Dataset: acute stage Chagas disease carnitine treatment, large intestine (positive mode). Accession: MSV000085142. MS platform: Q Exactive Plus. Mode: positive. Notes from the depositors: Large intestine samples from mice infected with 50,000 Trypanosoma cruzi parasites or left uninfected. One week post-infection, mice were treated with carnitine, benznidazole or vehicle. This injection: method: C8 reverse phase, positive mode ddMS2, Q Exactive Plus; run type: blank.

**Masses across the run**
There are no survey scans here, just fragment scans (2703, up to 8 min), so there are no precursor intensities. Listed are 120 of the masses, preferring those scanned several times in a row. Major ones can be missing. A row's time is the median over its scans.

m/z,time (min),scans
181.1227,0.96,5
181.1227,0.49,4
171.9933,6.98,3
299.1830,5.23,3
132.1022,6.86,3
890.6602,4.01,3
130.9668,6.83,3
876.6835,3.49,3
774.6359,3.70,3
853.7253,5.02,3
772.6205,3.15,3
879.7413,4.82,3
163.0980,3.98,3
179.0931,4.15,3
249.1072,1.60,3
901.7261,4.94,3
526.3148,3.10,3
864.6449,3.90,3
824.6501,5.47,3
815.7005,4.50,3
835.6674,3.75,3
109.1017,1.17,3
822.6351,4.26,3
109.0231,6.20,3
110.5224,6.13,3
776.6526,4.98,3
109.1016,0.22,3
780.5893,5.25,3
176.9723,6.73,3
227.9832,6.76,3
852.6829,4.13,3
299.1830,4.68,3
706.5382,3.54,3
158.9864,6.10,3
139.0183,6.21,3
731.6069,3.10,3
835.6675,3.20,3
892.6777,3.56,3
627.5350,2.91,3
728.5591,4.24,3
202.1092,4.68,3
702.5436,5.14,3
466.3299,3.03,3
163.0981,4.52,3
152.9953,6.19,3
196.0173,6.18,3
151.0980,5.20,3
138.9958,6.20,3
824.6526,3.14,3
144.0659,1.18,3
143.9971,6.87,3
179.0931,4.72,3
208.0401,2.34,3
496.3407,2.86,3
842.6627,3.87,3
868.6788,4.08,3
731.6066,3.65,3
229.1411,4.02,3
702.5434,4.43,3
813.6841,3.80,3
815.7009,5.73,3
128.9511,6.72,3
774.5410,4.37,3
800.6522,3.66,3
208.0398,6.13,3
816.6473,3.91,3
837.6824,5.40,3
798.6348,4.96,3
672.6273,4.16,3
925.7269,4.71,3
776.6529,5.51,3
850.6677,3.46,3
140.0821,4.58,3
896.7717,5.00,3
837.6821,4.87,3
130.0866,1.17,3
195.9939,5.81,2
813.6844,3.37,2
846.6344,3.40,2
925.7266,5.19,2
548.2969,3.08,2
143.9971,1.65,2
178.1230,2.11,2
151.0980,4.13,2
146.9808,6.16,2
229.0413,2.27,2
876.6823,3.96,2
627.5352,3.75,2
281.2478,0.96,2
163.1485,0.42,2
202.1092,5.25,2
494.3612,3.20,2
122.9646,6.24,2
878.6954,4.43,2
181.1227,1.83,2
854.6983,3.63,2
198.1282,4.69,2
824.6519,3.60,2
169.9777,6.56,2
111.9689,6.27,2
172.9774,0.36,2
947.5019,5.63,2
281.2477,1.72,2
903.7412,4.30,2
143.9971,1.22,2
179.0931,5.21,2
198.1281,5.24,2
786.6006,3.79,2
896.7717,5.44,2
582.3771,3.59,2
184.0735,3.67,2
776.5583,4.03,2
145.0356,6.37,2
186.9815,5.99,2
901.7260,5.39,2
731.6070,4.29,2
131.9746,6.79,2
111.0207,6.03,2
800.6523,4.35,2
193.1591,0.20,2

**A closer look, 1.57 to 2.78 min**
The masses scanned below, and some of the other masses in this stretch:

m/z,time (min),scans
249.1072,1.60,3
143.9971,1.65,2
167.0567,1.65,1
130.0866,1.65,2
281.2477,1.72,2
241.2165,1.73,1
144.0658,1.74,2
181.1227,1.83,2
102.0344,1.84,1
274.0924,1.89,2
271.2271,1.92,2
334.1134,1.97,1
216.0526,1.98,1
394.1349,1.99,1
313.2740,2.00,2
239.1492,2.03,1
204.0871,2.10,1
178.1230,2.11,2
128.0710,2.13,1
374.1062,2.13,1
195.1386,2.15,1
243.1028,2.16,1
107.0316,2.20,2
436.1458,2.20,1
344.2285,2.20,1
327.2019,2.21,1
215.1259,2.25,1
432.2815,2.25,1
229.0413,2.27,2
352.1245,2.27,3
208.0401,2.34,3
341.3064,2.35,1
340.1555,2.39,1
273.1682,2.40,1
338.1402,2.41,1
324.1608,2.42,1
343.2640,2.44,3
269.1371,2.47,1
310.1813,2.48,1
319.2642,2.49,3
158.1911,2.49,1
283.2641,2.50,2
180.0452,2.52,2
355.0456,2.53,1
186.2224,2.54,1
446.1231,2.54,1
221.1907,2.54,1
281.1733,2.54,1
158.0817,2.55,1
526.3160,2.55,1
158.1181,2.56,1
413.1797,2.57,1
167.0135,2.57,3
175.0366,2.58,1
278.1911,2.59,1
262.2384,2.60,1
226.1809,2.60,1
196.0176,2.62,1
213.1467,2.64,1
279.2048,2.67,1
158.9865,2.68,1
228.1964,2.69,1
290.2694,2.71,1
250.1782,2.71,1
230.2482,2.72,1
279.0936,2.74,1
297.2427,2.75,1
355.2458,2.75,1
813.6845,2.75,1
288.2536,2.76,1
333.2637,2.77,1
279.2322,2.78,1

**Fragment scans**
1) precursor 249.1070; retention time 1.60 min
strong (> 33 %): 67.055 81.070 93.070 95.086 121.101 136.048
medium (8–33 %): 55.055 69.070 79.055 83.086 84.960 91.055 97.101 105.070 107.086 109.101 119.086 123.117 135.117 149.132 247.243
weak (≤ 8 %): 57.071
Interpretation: [2M+Na]+ of C4H7N3O; best candidate, uncertain: Creatinine, CN1CC(=O)NC1=N. Another ion of the same compound would help confirm this.
Peak assignments:
m/z 55.055 C4H7+ (C4H7N6NaO2 lost)
m/z 57.071 C4H9+ (C4H5N6NaO2 lost)
m/z 136.048 C4H7N3NaO+ (C4H7N3O lost)

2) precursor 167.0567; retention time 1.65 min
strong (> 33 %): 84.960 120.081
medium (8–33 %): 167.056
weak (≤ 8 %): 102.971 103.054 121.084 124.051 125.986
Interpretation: Ion formula probably C6H7N4O2+. The call may need more than this one scan. Much of the strong signal is not assigned to this ion.

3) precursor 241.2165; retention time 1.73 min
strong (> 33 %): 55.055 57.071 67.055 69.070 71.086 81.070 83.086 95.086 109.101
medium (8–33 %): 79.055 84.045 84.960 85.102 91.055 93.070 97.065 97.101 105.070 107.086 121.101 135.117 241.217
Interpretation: The ion is C15H29O2+.
Peak assignments:
m/z 55.055 C4H7+ (C11H22O2 lost)
m/z 57.071 C4H9+ (C11H20O2 lost)
m/z 67.055 C5H7+ (C10H22O2 lost)
m/z 69.070 C5H9+ (C10H20O2 lost)
m/z 71.086 C5H11+ (C10H18O2 lost)
m/z 79.055 C6H7+
m/z 81.070 C6H9+ (C9H20O2 lost)
m/z 83.086 C6H11+ (C9H18O2 lost)
m/z 85.102 C6H13+ (C9H16O2 lost)
m/z 91.055 C7H7+
m/z 93.070 C7H9+
m/z 95.086 C7H11+ (C8H18O2 lost)
m/z 97.065 C6H9O+ (C9H20O lost)
m/z 97.101 C7H13+ (C8H16O2 lost)
m/z 105.070 C8H9+
m/z 107.086 C8H11+
m/z 109.101 C8H13+ (C7H16O2 lost)
m/z 241.217 C15H29O2+ (precursor)

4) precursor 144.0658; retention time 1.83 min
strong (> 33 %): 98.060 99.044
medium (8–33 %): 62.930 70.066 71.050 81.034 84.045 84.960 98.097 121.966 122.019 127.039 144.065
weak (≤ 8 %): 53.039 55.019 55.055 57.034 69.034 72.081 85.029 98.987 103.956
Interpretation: The ion is C6H10NO3+.
Peak assignments:
m/z 53.039 C4H5+ (C2H5NO3 lost)
m/z 55.019 C3H3O+ (C3H7NO2 lost)
m/z 55.055 C4H7+ (C2H3NO3 lost)
m/z 57.034 C3H5O+ (C3H5NO2 lost)
m/z 69.034 C4H5O+ (C2H5NO2 lost)
m/z 71.050 C4H7O+ (C2H3NO2 lost)
m/z 81.034 C5H5O+ (CH5NO2 lost)
m/z 85.029 C4H5O2+ (C2H5NO lost)
m/z 99.044 C5H7O2+ (CH3NO lost)
m/z 127.039 C6H7O3+ (NH3 lost)
m/z 144.065 C6H10NO3+ (precursor)

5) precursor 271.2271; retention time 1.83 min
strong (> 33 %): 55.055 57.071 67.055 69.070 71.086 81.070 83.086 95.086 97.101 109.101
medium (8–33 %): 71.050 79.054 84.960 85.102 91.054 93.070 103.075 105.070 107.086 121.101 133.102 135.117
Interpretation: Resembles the [M+H-H2O]+ spectrum of MG 12:0 (m/z 257.2111); the precursor differs by +CH2. That gives C16H31O3+. Likely change: one more CH2 (methylated form or homolog). The scaffold is a hypothesis.
Peak assignments:
m/z 55.055 C4H7+
m/z 57.071 C4H9+
m/z 67.055 C5H7+
m/z 69.070 C5H9+
m/z 71.050 C4H7O+
m/z 71.086 C5H11+
m/z 79.054 C6H7+
m/z 81.070 C6H9+ (C10H22O3 lost)
m/z 83.086 C6H11+ (C10H20O3 lost)
m/z 85.102 C6H13+ (C10H18O3 lost)
m/z 91.054 C7H7+
m/z 93.070 C7H9+
m/z 95.086 C7H11+ (C9H20O3 lost)
m/z 97.101 C7H13+ (C9H18O3 lost)
m/z 103.075 C5H11O2+ (C11H20O lost)
m/z 105.070 C8H9+
m/z 107.086 C8H11+
m/z 109.101 C8H13+ (C8H18O3 lost)
m/z 133.102 C10H13+
m/z 135.117 C10H15+

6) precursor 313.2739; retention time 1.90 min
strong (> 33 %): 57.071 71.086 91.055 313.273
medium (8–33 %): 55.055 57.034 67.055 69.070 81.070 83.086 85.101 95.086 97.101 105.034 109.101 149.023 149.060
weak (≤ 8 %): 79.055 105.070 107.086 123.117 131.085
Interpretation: The ion is C19H37O3+.
Peak assignments:
m/z 55.055 C4H7+
m/z 57.034 C3H5O+
m/z 57.071 C4H9+
m/z 67.055 C5H7+
m/z 69.070 C5H9+
m/z 71.086 C5H11+
m/z 79.055 C6H7+
m/z 81.070 C6H9+
m/z 83.086 C6H11+
m/z 85.101 C6H13+
m/z 91.055 C7H7+
m/z 95.086 C7H11+
m/z 97.101 C7H13+
m/z 105.070 C8H9+
m/z 107.086 C8H11+
m/z 109.101 C8H13+
m/z 123.117 C9H15+ (C10H22O3 lost)
m/z 131.085 C10H11+
m/z 313.273 C19H37O3+ (precursor)

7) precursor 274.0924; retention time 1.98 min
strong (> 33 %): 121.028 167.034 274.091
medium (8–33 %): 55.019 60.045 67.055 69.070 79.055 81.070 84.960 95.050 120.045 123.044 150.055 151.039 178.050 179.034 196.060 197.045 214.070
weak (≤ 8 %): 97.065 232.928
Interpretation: The ion is C11H16NO7+. May be an in-source fragment.
Peak assignments:
m/z 55.019 C3H3O+
m/z 60.045 C2H6NO+
m/z 67.055 C5H7+
m/z 69.070 C5H9+
m/z 79.055 C6H7+ (C5H9NO7 lost)
m/z 81.070 C6H9+ (C5H7NO7 lost)
m/z 95.050 C6H7O+ (C5H9NO6 lost)
m/z 97.065 C6H9O+ (C5H7NO6 lost)
m/z 120.045 C7H6NO+ (C4H10O6 lost)
m/z 121.028 C7H5O2+ (C4H11NO5 lost)
m/z 123.044 C7H7O2+ (C4H9NO5 lost)
m/z 150.055 C8H8NO2+ (C3H8O5 lost)
m/z 151.039 C8H7O3+ (C3H9NO4 lost)
m/z 167.034 C8H7O4+ (C3H9NO3 lost)
m/z 178.050 C9H8NO3+
m/z 179.034 C9H7O4+
m/z 196.060 C9H10NO4+ (C2H6O3 lost)
m/z 197.045 C9H9O5+ (C2H7NO2 lost)
m/z 274.091 C11H16NO7+ (precursor)

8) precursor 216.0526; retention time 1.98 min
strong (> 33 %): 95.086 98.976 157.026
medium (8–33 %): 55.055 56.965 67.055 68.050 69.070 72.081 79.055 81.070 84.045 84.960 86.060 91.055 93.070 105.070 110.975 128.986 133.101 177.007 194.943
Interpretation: Small ions: 86.060 C4H8NO+, 84.045 C4H6NO+, 81.070 C6H9+, 79.055 C6H7+, 72.081 C4H10N+, 69.070 C5H9+, 68.050 C4H6N+, 67.055 C5H7+.

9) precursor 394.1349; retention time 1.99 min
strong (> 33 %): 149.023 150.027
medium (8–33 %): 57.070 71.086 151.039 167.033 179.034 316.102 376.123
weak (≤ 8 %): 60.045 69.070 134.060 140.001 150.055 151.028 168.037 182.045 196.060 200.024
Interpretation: The ion is C15H24NO11+.
Peak assignments:
m/z 57.070 C4H9+
m/z 60.045 C2H6NO+
m/z 69.070 C5H9+
m/z 71.086 C5H11+
m/z 149.023 C8H5O3+
m/z 150.055 C8H8NO2+
m/z 151.039 C8H7O3+
m/z 179.034 C9H7O4+
m/z 182.045 C8H8NO4+
m/z 196.060 C9H10NO4+ (C6H14O7 lost)

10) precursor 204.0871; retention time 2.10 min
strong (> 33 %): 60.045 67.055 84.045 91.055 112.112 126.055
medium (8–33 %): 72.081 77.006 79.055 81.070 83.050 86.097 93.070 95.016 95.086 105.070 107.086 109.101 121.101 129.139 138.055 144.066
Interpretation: Ion formula probably C8H14NO5+.
Peak assignments:
m/z 60.045 C2H6NO+ (C6H8O4 lost)
m/z 67.055 C5H7+ (C3H7NO5 lost)
m/z 72.081 C4H10N+ (C4H4O5 lost)
m/z 79.055 C6H7+ (C2H7NO5 lost)
m/z 81.070 C6H9+ (C2H5NO5 lost)
m/z 83.050 C5H7O+ (C3H7NO4 lost)
m/z 84.045 C4H6NO+ (C4H8O4 lost)
m/z 86.097 C5H12N+ (C3H2O5 lost)
m/z 91.055 C7H7+
m/z 93.070 C7H9+ (CH5NO5 lost)
m/z 95.086 C7H11+ (CH3NO5 lost)
m/z 126.055 C6H8NO2+ (C2H6O3 lost)
m/z 138.055 C7H8NO2+
m/z 144.066 C6H10NO3+ (C2H4O2 lost)

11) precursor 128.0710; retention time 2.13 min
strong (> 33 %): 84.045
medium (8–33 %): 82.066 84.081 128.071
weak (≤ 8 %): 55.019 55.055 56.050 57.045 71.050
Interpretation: The ion is C6H10NO2+. May be an in-source fragment.
Peak assignments:
m/z 55.019 C3H3O+ (C3H7NO lost)
m/z 55.055 C4H7+ (C2H3NO2 lost)
m/z 56.050 C3H6N+ (C3H4O2 lost)
m/z 71.050 C4H7O+ (C2H3NO lost)
m/z 82.066 C5H8N+ (CH2O2 lost)
m/z 84.045 C4H6NO+ (C2H4O lost)
m/z 84.081 C5H10N+ (CO2 lost)
m/z 128.071 C6H10NO2+ (precursor)

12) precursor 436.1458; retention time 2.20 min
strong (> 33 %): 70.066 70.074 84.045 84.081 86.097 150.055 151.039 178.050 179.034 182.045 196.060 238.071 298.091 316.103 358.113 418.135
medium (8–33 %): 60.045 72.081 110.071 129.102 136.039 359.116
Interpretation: Likely formula C17H25NO12 ([M+H]+, ion C17H26NO12+).
Peak assignments:
m/z 60.045 C2H6NO+
m/z 70.066 C4H8N+
m/z 72.081 C4H10N+
m/z 84.045 C4H6NO+
m/z 84.081 C5H10N+
m/z 86.097 C5H12N+
m/z 136.039 C7H6NO2+
m/z 150.055 C8H8NO2+
m/z 151.039 C8H7O3+
m/z 178.050 C9H8NO3+
m/z 179.034 C9H7O4+
m/z 182.045 C8H8NO4+
m/z 196.060 C9H10NO4+
m/z 238.071 C11H12NO5+ (C6H14O7 lost)
m/z 316.103 C13H18NO8+ (C4H8O4 lost)
m/z 418.135 C17H24NO11+ (H2O lost)
Ranked candidates for C17H25NO12 [M+H]+:
0.44 CC(=O)NC1C(O)CC(O)(C(=O)O)OC1C(OC(C)=O)C(COC(C)=O)OC(C)=O
0.12 CC(=O)NC1C(OC(C)=O)CC(O)(C(=O)O)OC1C(OC(C)=O)C(O)COC(C)=O
0.10 CC(=O)NC1C(OC(C)=O)CC(O)(C(=O)O)OC1C(O)C(COC(C)=O)OC(C)=O
0.34 none of these

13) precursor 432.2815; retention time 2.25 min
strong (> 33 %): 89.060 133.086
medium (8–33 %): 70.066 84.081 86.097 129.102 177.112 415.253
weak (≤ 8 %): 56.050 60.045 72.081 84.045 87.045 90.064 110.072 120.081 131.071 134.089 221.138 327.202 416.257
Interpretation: The ion is C18H42NO10+. Likely class: Organooxygen compounds.
Peak assignments:
m/z 87.045 C4H7O2+
m/z 89.060 C4H9O2+
m/z 133.086 C6H13O3+
m/z 177.112 C8H17O4+

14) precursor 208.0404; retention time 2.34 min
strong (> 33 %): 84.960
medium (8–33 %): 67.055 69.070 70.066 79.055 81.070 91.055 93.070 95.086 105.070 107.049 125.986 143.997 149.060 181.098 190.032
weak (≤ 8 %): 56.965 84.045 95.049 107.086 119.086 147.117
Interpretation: Small ions: 84.045 C4H6NO+, 70.066 C4H8N+.

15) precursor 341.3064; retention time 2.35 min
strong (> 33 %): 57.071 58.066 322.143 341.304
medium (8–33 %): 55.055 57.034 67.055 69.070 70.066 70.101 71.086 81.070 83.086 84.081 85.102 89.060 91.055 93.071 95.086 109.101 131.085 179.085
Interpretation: Small ions: 131.085 C10H11+, 109.101 C8H13+, 95.086 C7H11+, 93.071 C7H9+, 91.055 C7H7+, 89.060 C4H9O2+, 85.102 C6H13+, 84.081 C5H10N+, 83.086 C6H11+, 81.070 C6H9+, 71.086 C5H11+, 70.066 C4H8N+, 69.070 C5H9+, 67.055 C5H7+, 58.066 C3H8N+, 57.071 C4H9+, 57.034 C3H5O+, 55.055 C4H7+. Often a marker: 91.055 (benzyl or tropylium), 89.060 (polyethylene glycol unit), 84.081 (lysine or pipecolate immonium); isomers are possible.

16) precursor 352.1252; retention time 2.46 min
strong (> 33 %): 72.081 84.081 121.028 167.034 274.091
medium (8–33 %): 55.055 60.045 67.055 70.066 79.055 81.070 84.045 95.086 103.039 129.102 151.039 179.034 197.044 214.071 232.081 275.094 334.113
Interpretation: Ion formula probably C13H22NO10+. This scan alone may not settle the call.
Peak assignments:
m/z 55.055 C4H7+
m/z 60.045 C2H6NO+
m/z 67.055 C5H7+
m/z 70.066 C4H8N+
m/z 72.081 C4H10N+
m/z 79.055 C6H7+
m/z 81.070 C6H9+
m/z 84.045 C4H6NO+
m/z 84.081 C5H10N+
m/z 95.086 C7H11+
m/z 103.039 C4H7O3+
m/z 121.028 C7H5O2+
m/z 151.039 C8H7O3+
m/z 167.034 C8H7O4+
m/z 179.034 C9H7O4+
m/z 214.071 C9H12NO5+ (C4H10O5 lost)
m/z 334.113 C13H20NO9+ (H2O lost)

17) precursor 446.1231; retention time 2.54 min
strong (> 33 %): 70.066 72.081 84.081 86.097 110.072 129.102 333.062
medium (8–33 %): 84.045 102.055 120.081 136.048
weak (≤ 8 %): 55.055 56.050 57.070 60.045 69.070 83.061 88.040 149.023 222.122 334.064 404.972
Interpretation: Tentative formulas, best first: C17H24N3O9S+, score 0.78. The first would be C17H23N3O9S as [M+H]+. If C17H24N3O9S+: peaks explained: 333.062 C16H13O8+, 129.102 C6H13N2O+, 120.081 C8H10N+, 110.072 C5H8N3+, 102.055 C4H8NO2+, 88.040 C3H6NO2+, 86.097 C5H12N+, 84.081 C5H10N+, 84.045 C4H6NO+, 83.061 C4H7N2+, 72.081 C4H10N+, 70.066 C4H8N+, 69.070 C5H9+, 60.045 C2H6NO+, 57.070 C4H9+, 56.050 C3H6N+, 55.055 C4H7+.

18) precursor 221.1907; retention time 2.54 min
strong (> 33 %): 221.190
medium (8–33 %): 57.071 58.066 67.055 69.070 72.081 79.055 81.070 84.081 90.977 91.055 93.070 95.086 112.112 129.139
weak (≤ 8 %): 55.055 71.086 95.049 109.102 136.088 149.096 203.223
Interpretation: Small ions: 149.096 C10H13O+, 109.102 C8H13+, 95.086 C7H11+, 95.049 C6H7O+, 93.070 C7H9+, 91.055 C7H7+, 81.070 C6H9+, 79.055 C6H7+, 71.086 C5H11+, 69.070 C5H9+, 67.055 C5H7+, 57.071 C4H9+, 55.055 C4H7+. Often a marker: 91.055 (benzyl or tropylium); isomers are possible.

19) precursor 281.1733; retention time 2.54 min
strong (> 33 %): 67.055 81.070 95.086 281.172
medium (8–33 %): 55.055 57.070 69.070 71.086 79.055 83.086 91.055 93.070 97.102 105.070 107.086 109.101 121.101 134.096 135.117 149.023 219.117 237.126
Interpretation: Small ions: 135.117 C10H15+, 134.096 C9H12N+, 109.101 C8H13+, 107.086 C8H11+, 105.070 C8H9+, 97.102 C7H13+, 95.086 C7H11+, 93.070 C7H9+, 91.055 C7H7+, 83.086 C6H11+, 81.070 C6H9+, 79.055 C6H7+, 71.086 C5H11+, 69.070 C5H9+, 67.055 C5H7+, 57.070 C4H9+, 55.055 C4H7+. Often a marker: 91.055 (benzyl or tropylium); isomers are possible.

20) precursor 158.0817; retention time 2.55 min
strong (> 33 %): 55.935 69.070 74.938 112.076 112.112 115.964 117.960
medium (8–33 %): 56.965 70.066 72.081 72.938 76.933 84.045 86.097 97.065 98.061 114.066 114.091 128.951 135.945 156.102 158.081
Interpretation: Likely formula C7H11NO3 ([M+H]+, ion C7H12NO3+).

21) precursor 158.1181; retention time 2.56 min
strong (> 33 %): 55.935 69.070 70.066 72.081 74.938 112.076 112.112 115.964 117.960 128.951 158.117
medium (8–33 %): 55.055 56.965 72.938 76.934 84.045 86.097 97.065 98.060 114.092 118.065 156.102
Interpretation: Likely formula C8H15NO2 ([M+H]+, ion C8H16NO2+). Likely class: Carboxylic acids and derivatives.
Peak assignments:
m/z 55.055 C4H7+ (C4H9NO2 lost)
m/z 69.070 C5H9+ (C3H7NO2 lost)
m/z 70.066 C4H8N+ (C4H8O2 lost)
m/z 72.081 C4H10N+ (C4H6O2 lost)
m/z 84.045 C4H6NO+ (C4H10O lost)
m/z 86.097 C5H12N+ (C3H4O2 lost)
m/z 97.065 C6H9O+ (C2H7NO lost)
m/z 98.060 C5H8NO+ (C3H8O lost)
m/z 112.076 C6H10NO+ (C2H6O lost)
m/z 112.112 C7H14N+ (CH2O2 lost)
m/z 114.092 C6H12NO+ (C2H4O lost)
m/z 158.117 C8H16NO2+ (precursor)

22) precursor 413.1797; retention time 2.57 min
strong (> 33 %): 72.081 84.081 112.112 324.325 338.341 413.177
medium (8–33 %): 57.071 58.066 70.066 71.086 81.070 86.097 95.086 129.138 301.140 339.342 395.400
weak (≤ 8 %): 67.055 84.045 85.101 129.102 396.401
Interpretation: Small ions: 129.138 C7H17N2+, 129.102 C6H13N2O+, 112.112 C7H14N+, 95.086 C7H11+, 86.097 C5H12N+, 85.101 C6H13+, 84.081 C5H10N+, 84.045 C4H6NO+, 81.070 C6H9+, 72.081 C4H10N+, 71.086 C5H11+, 70.066 C4H8N+, 67.055 C5H7+, 58.066 C3H8N+, 57.071 C4H9+. Often a marker: 86.097 (leucine or isoleucine immonium), 84.081 (lysine or pipecolate immonium), 70.066 (proline immonium); isomers are possible.

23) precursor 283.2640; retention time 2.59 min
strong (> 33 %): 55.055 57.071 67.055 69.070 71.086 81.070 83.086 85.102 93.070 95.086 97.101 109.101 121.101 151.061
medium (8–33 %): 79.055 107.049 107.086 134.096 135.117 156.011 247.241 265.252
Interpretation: Small ions: 109.101 C8H13+, 97.101 C7H13+, 95.086 C7H11+, 85.102 C6H13+, 83.086 C6H11+, 81.070 C6H9+, 79.055 C6H7+, 71.086 C5H11+, 69.070 C5H9+, 67.055 C5H7+.

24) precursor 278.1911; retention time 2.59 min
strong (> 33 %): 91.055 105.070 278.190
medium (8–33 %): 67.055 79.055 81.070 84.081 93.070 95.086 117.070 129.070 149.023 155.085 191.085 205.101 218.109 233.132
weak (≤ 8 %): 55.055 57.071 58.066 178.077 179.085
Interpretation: Tentative: Amitriptyline (C20H23N, [M+H]+), CN(C)CCC=C1c2ccccc2CCc2ccccc21, or a close isomer. (Benzenoids / Dibenzocycloheptenes).
Peak assignments:
m/z 58.066 C3H8N+
m/z 79.055 C6H7+ (C14H17N lost)
m/z 84.081 C5H10N+ (C15H14 lost)
m/z 91.055 C7H7+ (C13H17N lost)
m/z 105.070 C8H9+ (C12H15N lost)
m/z 117.070 C9H9+ (C11H15N lost)
m/z 129.070 C10H9+ (C10H15N lost)
m/z 155.085 C12H11+ (C8H13N lost)
m/z 179.085 C14H11+ (C6H13N lost)
m/z 191.085 C15H11+ (C5H13N lost)
m/z 205.101 C16H13+ (C4H11N lost)
m/z 218.109 C17H14+•
m/z 233.132 C18H17+ (C2H7N lost)
m/z 278.190 C20H24N+ (precursor)

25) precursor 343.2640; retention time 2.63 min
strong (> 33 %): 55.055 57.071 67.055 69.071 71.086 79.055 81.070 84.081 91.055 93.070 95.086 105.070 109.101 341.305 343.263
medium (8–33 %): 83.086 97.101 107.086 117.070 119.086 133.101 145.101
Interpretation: Small ions: 145.101 C11H13+, 133.101 C10H13+, 119.086 C9H11+, 117.070 C9H9+, 109.101 C8H13+, 107.086 C8H11+, 105.070 C8H9+, 97.101 C7H13+, 95.086 C7H11+, 93.070 C7H9+, 91.055 C7H7+, 84.081 C5H10N+, 83.086 C6H11+, 81.070 C6H9+, 79.055 C6H7+, 71.086 C5H11+, 69.071 C5H9+, 67.055 C5H7+. Often a marker: 91.055 (benzyl or tropylium), 84.081 (lysine or pipecolate immonium); isomers are possible.

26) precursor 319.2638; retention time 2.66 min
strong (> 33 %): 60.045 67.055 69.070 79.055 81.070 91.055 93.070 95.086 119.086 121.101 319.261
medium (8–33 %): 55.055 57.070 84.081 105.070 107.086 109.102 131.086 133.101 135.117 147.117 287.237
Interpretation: Small ions: 147.117 C11H15+, 135.117 C10H15+, 133.101 C10H13+, 131.086 C10H11+, 119.086 C9H11+, 109.102 C8H13+, 107.086 C8H11+, 105.070 C8H9+, 95.086 C7H11+, 93.070 C7H9+, 91.055 C7H7+, 84.081 C5H10N+, 81.070 C6H9+, 79.055 C6H7+, 69.070 C5H9+, 67.055 C5H7+, 60.045 C2H6NO+, 57.070 C4H9+, 55.055 C4H7+. Often a marker: 91.055 (benzyl or tropylium), 84.081 (lysine or pipecolate immonium); isomers are possible.

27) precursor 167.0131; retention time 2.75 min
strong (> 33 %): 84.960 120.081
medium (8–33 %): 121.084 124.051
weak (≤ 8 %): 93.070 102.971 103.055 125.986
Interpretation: Likely inorganic or metal-containing ion. This scan alone may not settle the call.

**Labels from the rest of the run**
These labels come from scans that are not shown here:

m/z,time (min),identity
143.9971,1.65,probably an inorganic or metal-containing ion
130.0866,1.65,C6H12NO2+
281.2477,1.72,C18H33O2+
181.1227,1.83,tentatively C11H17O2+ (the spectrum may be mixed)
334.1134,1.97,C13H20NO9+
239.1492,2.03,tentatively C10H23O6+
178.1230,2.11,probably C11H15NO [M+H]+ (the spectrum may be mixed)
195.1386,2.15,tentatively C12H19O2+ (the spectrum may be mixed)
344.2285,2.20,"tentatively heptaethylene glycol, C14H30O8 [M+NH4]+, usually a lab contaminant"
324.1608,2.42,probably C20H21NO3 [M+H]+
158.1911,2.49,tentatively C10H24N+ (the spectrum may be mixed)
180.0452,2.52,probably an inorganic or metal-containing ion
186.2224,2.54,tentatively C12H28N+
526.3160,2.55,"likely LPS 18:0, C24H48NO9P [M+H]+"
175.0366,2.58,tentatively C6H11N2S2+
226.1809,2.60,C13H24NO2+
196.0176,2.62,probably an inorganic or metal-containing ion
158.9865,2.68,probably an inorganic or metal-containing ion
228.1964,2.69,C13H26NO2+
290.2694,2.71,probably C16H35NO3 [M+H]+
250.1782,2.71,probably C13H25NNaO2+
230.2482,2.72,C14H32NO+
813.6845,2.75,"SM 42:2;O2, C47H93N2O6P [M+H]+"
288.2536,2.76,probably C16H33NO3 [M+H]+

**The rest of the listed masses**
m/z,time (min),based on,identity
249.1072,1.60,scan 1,"tentatively Creatinine, C4H7N3O [2M+Na]+"
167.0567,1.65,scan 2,tentatively C6H7N4O2+ (the spectrum may be mixed)
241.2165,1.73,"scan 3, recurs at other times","C15H29O2+ (perhaps background, or a peak's tail)"
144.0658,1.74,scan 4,C6H10NO3+
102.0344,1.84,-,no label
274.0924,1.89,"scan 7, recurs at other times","C11H16NO7+ (perhaps background, or a peak's tail)"
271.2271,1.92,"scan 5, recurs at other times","C16H31O3+ (perhaps background, or a peak's tail)"
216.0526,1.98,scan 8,no label
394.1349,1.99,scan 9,C15H24NO11+
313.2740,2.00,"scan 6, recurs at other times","C19H37O3+ (perhaps background, or a peak's tail)"
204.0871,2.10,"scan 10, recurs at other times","tentatively C8H14NO5+ (perhaps background, or a peak's tail)"
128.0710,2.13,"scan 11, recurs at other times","C6H10NO2+ (perhaps background, or a peak's tail)"
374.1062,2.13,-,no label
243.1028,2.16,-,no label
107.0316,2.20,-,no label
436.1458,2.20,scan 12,probably C17H25NO12 [M+H]+
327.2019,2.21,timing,"probably [M+H]+ of the molecule that gives 344.2285 (tentatively heptaethylene glycol), usually a lab contaminant"
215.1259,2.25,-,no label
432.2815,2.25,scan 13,C18H42NO10+
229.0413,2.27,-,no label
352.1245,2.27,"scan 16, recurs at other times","tentatively C13H22NO10+ (perhaps background, or a peak's tail)"
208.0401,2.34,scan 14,no label
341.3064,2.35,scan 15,no label
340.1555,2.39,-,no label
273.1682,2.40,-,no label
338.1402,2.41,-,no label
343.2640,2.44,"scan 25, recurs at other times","no label (perhaps background, or a peak's tail)"
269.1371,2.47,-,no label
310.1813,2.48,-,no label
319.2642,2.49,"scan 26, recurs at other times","no label (perhaps background, or a peak's tail)"
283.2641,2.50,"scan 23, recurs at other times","no label (perhaps background, or a peak's tail)"
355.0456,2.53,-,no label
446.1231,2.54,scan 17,no label
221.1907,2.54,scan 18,no label
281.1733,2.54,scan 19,no label
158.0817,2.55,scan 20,probably C7H11NO3 [M+H]+
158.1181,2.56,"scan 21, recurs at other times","probably C8H15NO2 [M+H]+ (perhaps background, or a peak's tail)"
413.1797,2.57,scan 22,no label
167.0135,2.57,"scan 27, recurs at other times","probably an inorganic or metal-containing ion (perhaps background, or a peak's tail)"
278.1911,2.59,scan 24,"tentatively Amitriptyline or an isomer, C20H23N [M+H]+"
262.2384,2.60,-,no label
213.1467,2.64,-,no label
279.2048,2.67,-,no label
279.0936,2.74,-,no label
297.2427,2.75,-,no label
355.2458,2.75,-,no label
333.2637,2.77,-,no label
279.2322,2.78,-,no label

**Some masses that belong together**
- At 2.20 min, 2 masses probably come from one molecule, tentatively heptaethylene glycol (C14H30O8), usually a lab contaminant: 344.2285 [M+NH4]+ and 327.2019 [M+H]+.